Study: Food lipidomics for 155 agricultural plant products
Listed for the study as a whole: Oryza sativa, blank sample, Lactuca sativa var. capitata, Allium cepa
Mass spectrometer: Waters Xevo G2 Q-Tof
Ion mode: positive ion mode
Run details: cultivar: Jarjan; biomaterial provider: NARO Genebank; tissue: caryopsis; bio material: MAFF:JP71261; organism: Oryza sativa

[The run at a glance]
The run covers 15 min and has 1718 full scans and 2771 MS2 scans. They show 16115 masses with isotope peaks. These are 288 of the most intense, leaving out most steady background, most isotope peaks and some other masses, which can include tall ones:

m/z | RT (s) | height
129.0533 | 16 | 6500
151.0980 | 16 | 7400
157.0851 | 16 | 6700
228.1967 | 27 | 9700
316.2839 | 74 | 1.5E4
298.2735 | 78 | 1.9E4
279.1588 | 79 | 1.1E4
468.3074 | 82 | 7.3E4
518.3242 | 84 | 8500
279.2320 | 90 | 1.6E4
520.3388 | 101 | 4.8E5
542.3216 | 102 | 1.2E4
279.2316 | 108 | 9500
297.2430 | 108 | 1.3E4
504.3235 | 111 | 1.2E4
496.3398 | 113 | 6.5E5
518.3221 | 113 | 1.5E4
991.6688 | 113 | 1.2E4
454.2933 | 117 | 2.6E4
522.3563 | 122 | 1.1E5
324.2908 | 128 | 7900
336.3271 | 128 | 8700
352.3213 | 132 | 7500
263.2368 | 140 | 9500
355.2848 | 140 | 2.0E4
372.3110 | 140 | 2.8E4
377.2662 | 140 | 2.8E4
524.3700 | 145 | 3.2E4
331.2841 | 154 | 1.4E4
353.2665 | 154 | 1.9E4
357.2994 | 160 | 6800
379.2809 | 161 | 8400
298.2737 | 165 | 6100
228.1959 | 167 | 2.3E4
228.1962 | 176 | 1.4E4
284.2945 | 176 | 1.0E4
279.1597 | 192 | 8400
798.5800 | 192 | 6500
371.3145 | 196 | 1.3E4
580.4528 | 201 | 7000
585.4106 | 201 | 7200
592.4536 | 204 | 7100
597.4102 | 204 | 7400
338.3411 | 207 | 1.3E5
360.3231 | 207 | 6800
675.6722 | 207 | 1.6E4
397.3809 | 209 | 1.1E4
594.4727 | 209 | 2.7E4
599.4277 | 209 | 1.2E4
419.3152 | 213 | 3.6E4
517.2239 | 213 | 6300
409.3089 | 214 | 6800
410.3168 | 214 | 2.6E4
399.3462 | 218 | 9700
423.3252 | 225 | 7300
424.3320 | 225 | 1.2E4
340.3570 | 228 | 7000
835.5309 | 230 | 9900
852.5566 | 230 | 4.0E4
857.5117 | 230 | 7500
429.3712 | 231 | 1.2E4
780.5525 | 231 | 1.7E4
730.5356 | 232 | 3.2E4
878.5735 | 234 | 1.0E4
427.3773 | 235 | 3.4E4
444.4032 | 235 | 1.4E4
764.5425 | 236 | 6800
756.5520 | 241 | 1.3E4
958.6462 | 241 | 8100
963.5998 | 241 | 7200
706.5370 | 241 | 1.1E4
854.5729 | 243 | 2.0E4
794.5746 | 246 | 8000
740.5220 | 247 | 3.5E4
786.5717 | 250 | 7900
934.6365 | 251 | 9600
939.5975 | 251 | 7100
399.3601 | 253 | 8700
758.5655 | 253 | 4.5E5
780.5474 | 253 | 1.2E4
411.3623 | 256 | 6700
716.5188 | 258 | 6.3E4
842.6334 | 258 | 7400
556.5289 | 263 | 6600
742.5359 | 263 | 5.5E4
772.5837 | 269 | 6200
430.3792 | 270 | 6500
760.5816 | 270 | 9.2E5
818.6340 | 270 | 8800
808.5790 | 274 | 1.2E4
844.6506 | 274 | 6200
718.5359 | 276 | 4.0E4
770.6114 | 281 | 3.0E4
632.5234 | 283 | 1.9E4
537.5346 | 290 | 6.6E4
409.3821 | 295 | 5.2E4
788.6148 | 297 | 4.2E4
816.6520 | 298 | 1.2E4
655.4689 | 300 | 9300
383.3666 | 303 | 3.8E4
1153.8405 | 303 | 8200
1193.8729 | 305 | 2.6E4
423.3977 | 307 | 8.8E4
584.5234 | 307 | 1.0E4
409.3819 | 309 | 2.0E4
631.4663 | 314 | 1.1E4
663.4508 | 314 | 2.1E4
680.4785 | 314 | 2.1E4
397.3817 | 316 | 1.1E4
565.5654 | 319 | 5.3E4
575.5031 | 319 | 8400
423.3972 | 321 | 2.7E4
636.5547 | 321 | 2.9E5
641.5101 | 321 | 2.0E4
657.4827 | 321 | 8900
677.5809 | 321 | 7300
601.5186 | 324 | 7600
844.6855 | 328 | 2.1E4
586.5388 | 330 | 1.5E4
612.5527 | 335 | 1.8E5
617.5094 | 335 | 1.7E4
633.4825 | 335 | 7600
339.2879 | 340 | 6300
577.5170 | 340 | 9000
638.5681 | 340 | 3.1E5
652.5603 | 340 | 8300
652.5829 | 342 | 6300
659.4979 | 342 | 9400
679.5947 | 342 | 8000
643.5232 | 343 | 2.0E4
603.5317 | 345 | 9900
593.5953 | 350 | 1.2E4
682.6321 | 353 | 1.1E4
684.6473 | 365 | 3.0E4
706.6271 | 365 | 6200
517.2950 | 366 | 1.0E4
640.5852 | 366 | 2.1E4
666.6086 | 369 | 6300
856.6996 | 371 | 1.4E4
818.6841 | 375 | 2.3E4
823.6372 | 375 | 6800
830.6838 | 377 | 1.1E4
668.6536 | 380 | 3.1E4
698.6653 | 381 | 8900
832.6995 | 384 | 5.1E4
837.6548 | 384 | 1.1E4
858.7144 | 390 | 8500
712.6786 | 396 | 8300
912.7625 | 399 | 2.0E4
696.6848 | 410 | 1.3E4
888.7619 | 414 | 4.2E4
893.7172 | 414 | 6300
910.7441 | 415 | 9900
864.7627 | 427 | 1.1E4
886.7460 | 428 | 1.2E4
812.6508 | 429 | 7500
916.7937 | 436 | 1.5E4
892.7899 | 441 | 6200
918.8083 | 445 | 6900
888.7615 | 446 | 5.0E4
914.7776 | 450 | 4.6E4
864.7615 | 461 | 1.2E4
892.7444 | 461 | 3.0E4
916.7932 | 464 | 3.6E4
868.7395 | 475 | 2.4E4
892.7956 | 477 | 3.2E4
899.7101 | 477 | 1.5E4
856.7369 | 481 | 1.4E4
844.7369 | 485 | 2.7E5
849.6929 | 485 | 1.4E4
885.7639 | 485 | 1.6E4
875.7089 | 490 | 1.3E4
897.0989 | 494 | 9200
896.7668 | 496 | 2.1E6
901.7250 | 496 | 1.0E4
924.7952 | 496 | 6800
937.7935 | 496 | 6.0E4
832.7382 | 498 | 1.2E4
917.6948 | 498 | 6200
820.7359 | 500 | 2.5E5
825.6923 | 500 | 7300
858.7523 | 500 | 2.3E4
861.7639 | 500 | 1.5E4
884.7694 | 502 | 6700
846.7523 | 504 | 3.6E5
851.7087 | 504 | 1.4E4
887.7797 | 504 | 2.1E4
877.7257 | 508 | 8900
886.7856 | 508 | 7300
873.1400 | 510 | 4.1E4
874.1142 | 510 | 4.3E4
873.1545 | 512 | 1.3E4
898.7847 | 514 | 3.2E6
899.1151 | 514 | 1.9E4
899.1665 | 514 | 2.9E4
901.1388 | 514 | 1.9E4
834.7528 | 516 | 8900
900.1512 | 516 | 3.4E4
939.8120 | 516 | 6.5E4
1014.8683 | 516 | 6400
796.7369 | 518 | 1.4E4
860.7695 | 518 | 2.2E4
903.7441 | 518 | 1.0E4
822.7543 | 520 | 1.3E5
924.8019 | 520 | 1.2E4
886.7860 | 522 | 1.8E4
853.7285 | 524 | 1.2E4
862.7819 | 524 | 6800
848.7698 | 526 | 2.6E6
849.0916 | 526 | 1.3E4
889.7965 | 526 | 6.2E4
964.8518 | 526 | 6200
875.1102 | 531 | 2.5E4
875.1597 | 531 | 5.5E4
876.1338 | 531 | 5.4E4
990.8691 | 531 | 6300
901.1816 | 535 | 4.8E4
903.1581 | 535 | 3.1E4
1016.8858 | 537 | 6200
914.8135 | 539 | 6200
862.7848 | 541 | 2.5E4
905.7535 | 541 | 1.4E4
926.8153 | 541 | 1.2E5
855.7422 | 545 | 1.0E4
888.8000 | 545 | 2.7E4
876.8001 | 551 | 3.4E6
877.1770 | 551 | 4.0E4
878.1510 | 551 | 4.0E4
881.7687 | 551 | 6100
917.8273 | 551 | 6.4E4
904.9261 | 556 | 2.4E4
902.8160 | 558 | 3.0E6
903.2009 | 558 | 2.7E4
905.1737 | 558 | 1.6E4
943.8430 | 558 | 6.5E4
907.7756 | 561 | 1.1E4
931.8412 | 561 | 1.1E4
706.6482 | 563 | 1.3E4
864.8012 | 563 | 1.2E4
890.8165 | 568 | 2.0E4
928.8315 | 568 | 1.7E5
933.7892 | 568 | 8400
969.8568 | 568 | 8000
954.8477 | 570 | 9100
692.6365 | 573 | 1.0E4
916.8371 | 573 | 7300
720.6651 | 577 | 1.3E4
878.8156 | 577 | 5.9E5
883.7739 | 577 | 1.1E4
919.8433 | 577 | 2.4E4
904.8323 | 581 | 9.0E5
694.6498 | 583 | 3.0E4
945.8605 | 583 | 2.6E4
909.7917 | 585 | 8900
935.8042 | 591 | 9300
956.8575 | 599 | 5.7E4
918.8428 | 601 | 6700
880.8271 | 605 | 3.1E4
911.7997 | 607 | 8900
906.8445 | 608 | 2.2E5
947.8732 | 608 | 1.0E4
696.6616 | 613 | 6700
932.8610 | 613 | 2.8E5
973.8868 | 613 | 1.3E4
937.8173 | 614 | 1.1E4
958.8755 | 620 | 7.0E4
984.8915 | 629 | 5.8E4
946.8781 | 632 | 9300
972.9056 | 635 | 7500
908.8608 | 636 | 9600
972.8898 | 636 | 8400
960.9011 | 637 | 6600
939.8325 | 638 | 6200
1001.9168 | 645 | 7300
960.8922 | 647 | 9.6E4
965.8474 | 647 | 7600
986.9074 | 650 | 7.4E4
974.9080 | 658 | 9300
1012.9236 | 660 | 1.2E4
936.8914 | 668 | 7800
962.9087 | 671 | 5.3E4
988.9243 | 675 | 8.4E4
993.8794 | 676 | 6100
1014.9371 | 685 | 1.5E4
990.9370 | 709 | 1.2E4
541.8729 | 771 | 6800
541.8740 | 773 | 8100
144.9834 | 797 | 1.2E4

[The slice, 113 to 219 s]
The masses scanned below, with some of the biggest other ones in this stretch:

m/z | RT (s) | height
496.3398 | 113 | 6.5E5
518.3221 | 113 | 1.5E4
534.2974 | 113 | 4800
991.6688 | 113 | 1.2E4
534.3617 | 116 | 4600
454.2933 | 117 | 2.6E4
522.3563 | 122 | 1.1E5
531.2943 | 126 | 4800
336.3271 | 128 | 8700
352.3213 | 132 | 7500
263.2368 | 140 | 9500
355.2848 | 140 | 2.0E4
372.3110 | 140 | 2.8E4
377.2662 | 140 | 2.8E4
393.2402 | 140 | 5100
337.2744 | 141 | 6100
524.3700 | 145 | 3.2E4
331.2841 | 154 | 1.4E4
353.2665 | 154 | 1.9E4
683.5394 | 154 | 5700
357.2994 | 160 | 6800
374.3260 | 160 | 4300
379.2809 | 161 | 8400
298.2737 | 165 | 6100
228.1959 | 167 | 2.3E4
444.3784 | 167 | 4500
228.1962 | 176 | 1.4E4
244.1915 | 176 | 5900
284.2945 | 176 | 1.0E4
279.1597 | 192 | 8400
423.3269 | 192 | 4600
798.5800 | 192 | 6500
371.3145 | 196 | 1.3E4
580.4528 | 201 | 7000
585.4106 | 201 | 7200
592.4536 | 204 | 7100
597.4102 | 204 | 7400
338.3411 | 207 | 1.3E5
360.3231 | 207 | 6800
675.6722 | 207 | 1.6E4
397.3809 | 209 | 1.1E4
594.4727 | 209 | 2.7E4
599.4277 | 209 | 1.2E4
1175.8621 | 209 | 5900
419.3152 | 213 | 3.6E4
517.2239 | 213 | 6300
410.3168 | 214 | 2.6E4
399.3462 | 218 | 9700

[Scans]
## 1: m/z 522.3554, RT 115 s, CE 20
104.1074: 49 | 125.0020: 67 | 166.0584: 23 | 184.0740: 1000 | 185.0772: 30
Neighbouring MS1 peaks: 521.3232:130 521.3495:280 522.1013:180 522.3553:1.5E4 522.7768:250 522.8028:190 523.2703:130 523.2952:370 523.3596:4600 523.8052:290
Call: [M+H]+ of LPC 18:1, C26H52NO7P (rule-based lipid annotation).
Peak assignments:
- m/z 104.1074 C5H14NO+
- m/z 184.0740 C5H15NO4P+

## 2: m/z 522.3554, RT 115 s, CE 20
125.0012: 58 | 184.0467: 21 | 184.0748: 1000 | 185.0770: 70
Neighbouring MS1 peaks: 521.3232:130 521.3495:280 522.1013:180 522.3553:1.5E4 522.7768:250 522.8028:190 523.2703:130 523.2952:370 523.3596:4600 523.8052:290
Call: Ion formula C26H53NO7P+; adduct and structure open.

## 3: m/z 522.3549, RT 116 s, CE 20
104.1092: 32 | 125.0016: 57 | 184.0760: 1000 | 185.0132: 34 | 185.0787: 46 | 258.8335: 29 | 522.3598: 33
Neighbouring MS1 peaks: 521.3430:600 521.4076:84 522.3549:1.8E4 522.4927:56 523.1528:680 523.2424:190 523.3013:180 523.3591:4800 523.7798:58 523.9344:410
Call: Ion formula C26H53NO7P+; adduct and structure open. Class: Glycerophospholipids.
Peak assignments:
- m/z 184.0760 C12H10NO+
- m/z 522.3598 precursor

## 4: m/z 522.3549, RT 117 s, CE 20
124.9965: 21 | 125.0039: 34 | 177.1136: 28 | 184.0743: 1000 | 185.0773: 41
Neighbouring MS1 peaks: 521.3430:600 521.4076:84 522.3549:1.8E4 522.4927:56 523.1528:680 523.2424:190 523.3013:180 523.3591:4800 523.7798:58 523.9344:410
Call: Ion formula C26H53NO7P+; adduct and structure open. Class: Glycerophospholipids.
Peak assignments:
- m/z 184.0743 C5H15NO4P+

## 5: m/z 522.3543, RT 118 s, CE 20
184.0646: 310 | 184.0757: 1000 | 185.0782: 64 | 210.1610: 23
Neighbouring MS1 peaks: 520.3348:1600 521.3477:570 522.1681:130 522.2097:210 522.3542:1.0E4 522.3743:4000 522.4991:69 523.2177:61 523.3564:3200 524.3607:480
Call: Ion formula C26H53NO7P+; adduct and structure open.
Peak assignments:
- m/z 184.0757 C12H10NO+

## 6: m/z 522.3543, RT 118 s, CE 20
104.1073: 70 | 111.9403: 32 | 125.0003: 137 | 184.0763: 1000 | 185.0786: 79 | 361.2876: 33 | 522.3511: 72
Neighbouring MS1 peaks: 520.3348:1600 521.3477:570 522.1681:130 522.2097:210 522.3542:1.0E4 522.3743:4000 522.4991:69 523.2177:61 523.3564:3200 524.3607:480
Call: Ion formula C26H53NO7P+; adduct and structure open. Class: Glycerophospholipids.
Peak assignments:
- m/z 104.1073 C5H14NO+
- m/z 125.0003 C2H6O4P+
- m/z 184.0763 C12H10NO+
- m/z 522.3511 precursor

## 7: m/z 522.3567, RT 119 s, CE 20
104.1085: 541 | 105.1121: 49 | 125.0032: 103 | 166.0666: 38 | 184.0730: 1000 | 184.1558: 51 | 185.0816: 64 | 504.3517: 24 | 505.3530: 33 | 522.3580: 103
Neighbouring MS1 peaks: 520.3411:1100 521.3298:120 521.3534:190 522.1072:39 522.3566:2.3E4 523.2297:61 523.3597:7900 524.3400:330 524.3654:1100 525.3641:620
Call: lysophosphatidylcholine; LPC 18:1; C26H52NO7P; [M+H]+.
Peak assignments:
- m/z 184.0730 C5H15NO4P+
- m/z 185.0816 C9H13O4+
- m/z 522.3580 precursor

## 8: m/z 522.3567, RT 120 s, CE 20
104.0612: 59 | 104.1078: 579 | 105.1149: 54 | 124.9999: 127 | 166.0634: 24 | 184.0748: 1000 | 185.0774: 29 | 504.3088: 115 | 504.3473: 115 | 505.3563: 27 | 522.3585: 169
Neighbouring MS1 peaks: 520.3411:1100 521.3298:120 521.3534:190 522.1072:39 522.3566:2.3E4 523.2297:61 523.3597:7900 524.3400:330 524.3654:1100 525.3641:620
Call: Level 3: LPC 18:1 | C26H52NO7P | [M+H]+.
Peak assignments:
- m/z 104.1078 C5H14NO+
- m/z 124.9999 C2H6O4P+
- m/z 184.0748 C12H10NO+
- m/z 504.3473 C26H51NO6P+ (H2O lost)
- m/z 522.3585 precursor

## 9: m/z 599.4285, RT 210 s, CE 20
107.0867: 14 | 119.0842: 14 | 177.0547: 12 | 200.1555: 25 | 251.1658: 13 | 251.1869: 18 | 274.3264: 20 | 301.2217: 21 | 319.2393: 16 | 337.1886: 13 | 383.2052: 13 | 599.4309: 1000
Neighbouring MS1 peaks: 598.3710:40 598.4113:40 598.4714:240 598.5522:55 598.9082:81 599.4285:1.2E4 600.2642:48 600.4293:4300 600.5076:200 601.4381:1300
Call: [M+Na]+ of C35H60O6: Daucosterol, CCC(CCC(C)C1CCC2C3CC=C4CC(OC5OC(CO)C(O)C(O)C5O)CCC4(C)C3CCC12C)C(C)C, or an isomer much like it. This ion alone may not settle the call.
Peak assignments:
- m/z 107.0867 C8H11+
- m/z 177.0547 C10H9O3+
- m/z 200.1555 C15H20+•
- m/z 251.1658 C15H23O3+
- m/z 251.1869 C12H27O5+
- m/z 599.4309 precursor

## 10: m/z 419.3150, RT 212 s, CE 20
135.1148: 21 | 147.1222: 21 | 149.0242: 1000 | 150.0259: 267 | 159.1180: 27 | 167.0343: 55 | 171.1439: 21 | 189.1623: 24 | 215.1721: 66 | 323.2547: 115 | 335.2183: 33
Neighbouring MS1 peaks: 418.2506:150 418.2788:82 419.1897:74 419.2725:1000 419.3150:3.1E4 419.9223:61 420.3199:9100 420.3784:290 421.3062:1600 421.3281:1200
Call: Ion formula probably C26H43O4+. Class: Benzene and substituted derivatives.
Peak assignments:
- m/z 149.0242 C8H5O3+
- m/z 167.0343 C8H7O4+

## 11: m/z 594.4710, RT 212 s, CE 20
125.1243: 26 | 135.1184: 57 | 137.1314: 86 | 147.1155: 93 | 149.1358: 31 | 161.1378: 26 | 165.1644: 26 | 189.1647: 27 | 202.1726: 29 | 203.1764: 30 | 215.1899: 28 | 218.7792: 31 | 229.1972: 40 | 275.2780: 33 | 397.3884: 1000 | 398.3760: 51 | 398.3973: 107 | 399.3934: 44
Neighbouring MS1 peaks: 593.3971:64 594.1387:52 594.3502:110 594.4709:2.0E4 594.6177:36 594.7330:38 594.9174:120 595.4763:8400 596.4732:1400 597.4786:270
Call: Appears at about the same time as scan 9, and the two masses fit one molecule, C35H60O6, as [M+Na]+ there and [M+NH4]+ here. That would make the ion C35H64NO6+.
Peak assignments:
- m/z 137.1314 C10H17+
- m/z 398.3973 C25H52NO2+

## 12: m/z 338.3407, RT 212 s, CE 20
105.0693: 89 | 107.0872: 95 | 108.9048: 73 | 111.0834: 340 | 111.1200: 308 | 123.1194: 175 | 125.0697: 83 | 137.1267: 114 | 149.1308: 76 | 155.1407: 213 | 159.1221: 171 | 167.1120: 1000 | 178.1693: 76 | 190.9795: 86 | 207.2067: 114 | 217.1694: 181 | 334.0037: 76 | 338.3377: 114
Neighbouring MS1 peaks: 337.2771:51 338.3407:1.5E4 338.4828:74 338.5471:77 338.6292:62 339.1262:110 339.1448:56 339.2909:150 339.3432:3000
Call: Ion formula probably C22H44NO+. This scan alone may not settle the call. Much of the strong signal is not assigned to this ion.

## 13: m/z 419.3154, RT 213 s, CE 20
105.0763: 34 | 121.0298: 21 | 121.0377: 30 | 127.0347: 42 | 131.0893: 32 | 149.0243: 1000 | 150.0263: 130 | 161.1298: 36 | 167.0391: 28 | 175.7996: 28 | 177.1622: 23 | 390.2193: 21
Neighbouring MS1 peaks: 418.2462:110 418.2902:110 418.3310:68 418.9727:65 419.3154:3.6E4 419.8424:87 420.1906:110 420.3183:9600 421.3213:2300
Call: Ion C26H43O4+, likely [M+H]+ of C26H42O4; structure open. Class: Benzene and substituted derivatives. This scan alone may not settle the call.
Possible structures for C26H42O4 [M+H]+ (probability):
- 6% Diisononyl phthalate, CC(C)CCCCCCOC(=O)c1ccccc1C(=O)OCCCCCCC(C)C
- 6% Dinonyl phthalate, CCCCCCCCCOC(=O)c1ccccc1C(=O)OCCCCCCCCC
- 5% Octyl decyl phthalate, CCCCCCCCCCOC(=O)c1ccccc1C(=O)OCCCCCCCC
- 4% Di(2-nonyl) phthalate, CCCCCCCC(C)OC(=O)c1ccccc1C(=O)OC(C)CCCCCCC
- 79% other
Peak assignments:
- m/z 149.0243 C8H5O3+

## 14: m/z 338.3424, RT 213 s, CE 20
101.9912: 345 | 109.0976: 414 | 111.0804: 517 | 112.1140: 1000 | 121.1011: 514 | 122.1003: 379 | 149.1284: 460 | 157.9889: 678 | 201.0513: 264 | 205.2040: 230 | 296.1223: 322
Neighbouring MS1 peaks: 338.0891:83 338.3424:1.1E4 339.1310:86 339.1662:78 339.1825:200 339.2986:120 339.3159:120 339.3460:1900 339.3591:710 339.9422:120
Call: Ion formula probably C22H44NO+. This scan alone may not settle the call. Much of the strong signal is not assigned to this ion.

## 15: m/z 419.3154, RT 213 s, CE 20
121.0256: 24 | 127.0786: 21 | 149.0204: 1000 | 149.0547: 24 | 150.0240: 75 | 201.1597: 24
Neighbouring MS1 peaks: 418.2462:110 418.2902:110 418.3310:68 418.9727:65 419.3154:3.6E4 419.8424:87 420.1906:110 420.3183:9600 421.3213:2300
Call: Ion formula C26H43O4+; adduct and structure open. This scan alone may not settle the call. Much of the strong signal is not assigned to this ion.

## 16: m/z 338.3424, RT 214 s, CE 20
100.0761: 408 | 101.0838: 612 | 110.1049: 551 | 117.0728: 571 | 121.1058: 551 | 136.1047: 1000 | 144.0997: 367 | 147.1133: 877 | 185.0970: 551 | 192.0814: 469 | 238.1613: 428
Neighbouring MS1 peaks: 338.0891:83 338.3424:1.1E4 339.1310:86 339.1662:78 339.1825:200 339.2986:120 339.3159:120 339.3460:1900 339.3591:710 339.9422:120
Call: Ion formula probably C22H44NO+. This scan alone may not settle the call. Much of the strong signal is not assigned to this ion.

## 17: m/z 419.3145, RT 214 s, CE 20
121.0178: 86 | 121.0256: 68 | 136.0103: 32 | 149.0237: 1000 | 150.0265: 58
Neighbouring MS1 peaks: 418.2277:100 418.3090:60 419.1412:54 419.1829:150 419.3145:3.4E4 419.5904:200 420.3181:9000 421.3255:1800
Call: Ion C26H43O4+, likely [M+H]+ of C26H42O4; structure open. Class: Benzene and substituted derivatives. This scan alone may not settle the call.
Possible structures for C26H42O4 [M+H]+ (probability):
- 6% Diisononyl phthalate, CC(C)CCCCCCOC(=O)c1ccccc1C(=O)OCCCCCCC(C)C
- 6% Dinonyl phthalate, CCCCCCCCCOC(=O)c1ccccc1C(=O)OCCCCCCCCC
- 5% Octyl decyl phthalate, CCCCCCCCCCOC(=O)c1ccccc1C(=O)OCCCCCCCC
- 4% Di(2-nonyl) phthalate, CCCCCCCC(C)OC(=O)c1ccccc1C(=O)OC(C)CCCCCCC
- 79% other
Peak assignments:
- m/z 149.0237 C8H5O3+

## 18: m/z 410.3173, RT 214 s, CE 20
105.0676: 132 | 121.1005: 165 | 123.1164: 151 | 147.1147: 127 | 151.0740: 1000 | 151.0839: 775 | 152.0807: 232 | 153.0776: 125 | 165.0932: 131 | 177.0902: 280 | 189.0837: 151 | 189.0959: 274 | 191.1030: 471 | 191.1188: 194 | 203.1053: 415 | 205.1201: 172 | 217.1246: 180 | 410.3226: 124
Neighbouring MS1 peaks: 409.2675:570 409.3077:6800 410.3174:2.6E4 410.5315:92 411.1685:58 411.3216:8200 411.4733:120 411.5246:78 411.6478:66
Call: Low-mass fragments fit 123.1164 C9H15+.

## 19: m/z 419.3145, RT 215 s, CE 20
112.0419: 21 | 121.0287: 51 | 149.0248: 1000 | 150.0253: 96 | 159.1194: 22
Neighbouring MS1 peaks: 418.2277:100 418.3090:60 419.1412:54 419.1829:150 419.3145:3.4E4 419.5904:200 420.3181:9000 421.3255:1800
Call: Ion formula C26H43O4+; adduct and structure open. This scan alone may not settle the call.

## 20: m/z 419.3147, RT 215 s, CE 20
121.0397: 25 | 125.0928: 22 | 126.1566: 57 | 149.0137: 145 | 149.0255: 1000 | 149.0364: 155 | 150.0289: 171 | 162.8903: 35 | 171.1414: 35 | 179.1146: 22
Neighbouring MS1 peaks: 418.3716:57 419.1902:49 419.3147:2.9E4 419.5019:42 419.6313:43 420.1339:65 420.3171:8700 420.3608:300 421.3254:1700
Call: Ion formula C26H43O4+; adduct and structure open. This scan alone may not settle the call. Much of the strong signal is not assigned to this ion.

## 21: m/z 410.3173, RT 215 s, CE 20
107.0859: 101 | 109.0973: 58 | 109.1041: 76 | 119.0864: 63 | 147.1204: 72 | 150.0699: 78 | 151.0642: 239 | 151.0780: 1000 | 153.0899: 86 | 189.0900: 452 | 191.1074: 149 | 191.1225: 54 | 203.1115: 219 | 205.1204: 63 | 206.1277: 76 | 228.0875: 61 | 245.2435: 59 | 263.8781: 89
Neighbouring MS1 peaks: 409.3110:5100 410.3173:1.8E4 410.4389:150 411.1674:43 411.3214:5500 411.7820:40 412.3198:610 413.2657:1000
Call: Low-mass fragments fit 119.0864 C9H11+, 107.0859 C8H11+.

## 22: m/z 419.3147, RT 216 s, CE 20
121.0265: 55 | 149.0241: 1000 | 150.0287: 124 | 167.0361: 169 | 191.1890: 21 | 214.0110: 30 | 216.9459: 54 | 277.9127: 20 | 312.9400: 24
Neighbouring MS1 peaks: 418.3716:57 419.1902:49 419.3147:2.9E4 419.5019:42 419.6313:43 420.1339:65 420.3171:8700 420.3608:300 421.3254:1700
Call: Ion C26H43O4+, likely [M+H]+ of C26H42O4; structure open.
Possible structures for C26H42O4 [M+H]+ (probability):
- 7% Diisononyl phthalate, CC(C)CCCCCCOC(=O)c1ccccc1C(=O)OCCCCCCC(C)C
- 6% Dinonyl phthalate, CCCCCCCCCOC(=O)c1ccccc1C(=O)OCCCCCCCCC
- 6% Octyl decyl phthalate, CCCCCCCCCCOC(=O)c1ccccc1C(=O)OCCCCCCCC
- 4% Di(2-nonyl) phthalate, CCCCCCCC(C)OC(=O)c1ccccc1C(=O)OC(C)CCCCCCC
- 77% other
Peak assignments:
- m/z 149.0241 C8H5O3+

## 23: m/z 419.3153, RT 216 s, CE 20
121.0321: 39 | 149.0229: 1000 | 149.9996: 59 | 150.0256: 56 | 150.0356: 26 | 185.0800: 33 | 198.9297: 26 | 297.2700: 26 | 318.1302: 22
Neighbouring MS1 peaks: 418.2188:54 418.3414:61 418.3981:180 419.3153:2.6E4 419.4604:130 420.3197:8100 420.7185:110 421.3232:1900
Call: Ion C26H43O4+, likely [M+H]+ of C26H42O4; structure open. Class: Benzene and substituted derivatives. This scan alone may not settle the call.
Possible structures for C26H42O4 [M+H]+ (probability):
- 6% Diisononyl phthalate, CC(C)CCCCCCOC(=O)c1ccccc1C(=O)OCCCCCCC(C)C
- 6% Dinonyl phthalate, CCCCCCCCCOC(=O)c1ccccc1C(=O)OCCCCCCCCC
- 5% Octyl decyl phthalate, CCCCCCCCCCOC(=O)c1ccccc1C(=O)OCCCCCCCC
- 4% Di(2-nonyl) phthalate, CCCCCCCC(C)OC(=O)c1ccccc1C(=O)OC(C)CCCCCCC
- 79% other
Peak assignments:
- m/z 149.0229 C8H5O3+

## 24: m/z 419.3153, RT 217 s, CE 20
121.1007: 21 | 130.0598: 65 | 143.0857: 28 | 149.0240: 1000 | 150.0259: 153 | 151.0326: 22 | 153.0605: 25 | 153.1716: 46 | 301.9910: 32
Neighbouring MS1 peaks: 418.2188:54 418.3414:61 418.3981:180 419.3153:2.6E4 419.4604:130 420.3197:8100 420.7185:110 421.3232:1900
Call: Ion formula probably C26H43O4+. Class: Benzene and substituted derivatives.
Peak assignments:
- m/z 149.0240 C8H5O3+

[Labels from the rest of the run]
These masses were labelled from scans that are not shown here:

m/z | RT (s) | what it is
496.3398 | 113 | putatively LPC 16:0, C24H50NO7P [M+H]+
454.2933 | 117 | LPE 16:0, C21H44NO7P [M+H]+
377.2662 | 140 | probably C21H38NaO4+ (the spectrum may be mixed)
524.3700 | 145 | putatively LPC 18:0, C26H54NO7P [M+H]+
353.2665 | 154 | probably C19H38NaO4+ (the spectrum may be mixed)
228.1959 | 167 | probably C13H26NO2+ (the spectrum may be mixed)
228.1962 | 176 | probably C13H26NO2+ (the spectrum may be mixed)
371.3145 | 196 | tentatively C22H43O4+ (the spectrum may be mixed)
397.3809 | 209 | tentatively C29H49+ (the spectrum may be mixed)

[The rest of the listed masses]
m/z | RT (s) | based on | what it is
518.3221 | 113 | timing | probably [M+Na]+ of the molecule that gives 496.3398 (putatively LPC 16:0)
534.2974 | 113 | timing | probably [M+K]+ of the molecule that gives 496.3398 (putatively LPC 16:0)
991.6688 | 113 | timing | probably [2M+H]+ of the molecule that gives 496.3398 (putatively LPC 16:0)
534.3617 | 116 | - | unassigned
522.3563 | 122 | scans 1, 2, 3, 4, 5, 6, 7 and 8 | LPC 18:1, C26H52NO7P [M+H]+
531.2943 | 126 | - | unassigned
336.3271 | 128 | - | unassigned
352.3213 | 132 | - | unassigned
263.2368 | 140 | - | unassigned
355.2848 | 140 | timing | probably [M+H]+ of the molecule that gives 377.2662 (C21H38O4)
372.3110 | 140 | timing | probably [M+NH4]+ of the molecule that gives 377.2662 (C21H38O4)
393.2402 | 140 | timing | probably [M+K]+ of the molecule that gives 377.2662 (C21H38O4)
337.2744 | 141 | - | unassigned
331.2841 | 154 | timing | probably [M+H]+ of the molecule that gives 353.2665 (C19H38O4)
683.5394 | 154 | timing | probably [2M+Na]+ of the molecule that gives 353.2665 (C19H38O4)
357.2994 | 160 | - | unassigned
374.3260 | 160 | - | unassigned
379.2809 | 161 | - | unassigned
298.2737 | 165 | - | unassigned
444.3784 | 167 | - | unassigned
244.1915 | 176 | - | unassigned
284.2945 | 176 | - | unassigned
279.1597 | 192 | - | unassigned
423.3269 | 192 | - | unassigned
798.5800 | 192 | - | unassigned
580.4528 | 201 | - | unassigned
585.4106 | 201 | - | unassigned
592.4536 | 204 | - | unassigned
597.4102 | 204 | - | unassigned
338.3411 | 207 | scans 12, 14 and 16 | tentatively C22H44NO+ (the spectrum may be mixed), which with 360.3231 and 675.6722 fits [M+H]+ of C22H43NO
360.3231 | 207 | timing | probably [M+Na]+ of the molecule that gives 338.3411 (tentatively C22H43NO)
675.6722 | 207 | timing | probably [2M+H]+ of the molecule that gives 338.3411 (tentatively C22H43NO)
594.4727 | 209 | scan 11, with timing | probably [M+NH4]+ of the molecule that gives 599.4277 (likely Daucosterol or an isomer)
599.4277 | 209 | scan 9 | likely Daucosterol or an isomer, C35H60O6 [M+Na]+
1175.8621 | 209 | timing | probably [2M+Na]+ of the molecule that gives 599.4277 (likely Daucosterol or an isomer)
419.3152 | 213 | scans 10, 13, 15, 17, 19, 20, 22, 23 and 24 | probably C26H42O4 [M+H]+
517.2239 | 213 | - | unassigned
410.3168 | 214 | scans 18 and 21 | unassigned
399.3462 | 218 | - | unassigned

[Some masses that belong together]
- At 113 s, 4 masses probably come from one molecule, putatively LPC 16:0 (C24H50NO7P): 496.3398 [M+H]+, 518.3221 [M+Na]+, 534.2974 [M+K]+ and 991.6688 [2M+H]+.
- At 140 s, 4 masses probably come from one molecule, C21H38O4: 377.2662 [M+Na]+, 355.2848 [M+H]+, 372.3110 [M+NH4]+ and 393.2402 [M+K]+.
- At 154 s, 3 masses probably come from one molecule, C19H38O4: 353.2665 [M+Na]+, 331.2841 [M+H]+ and 683.5394 [2M+Na]+.
- At 207 s, 3 masses probably come from one molecule, C22H43NO: 338.3411 [M+H]+, 360.3231 [M+Na]+ and 675.6722 [2M+H]+.
- At 209 s, 3 masses probably come from one molecule, likely Daucosterol or an isomer (C35H60O6): 599.4277 [M+Na]+, 594.4727 [M+NH4]+ and 1175.8621 [2M+Na]+.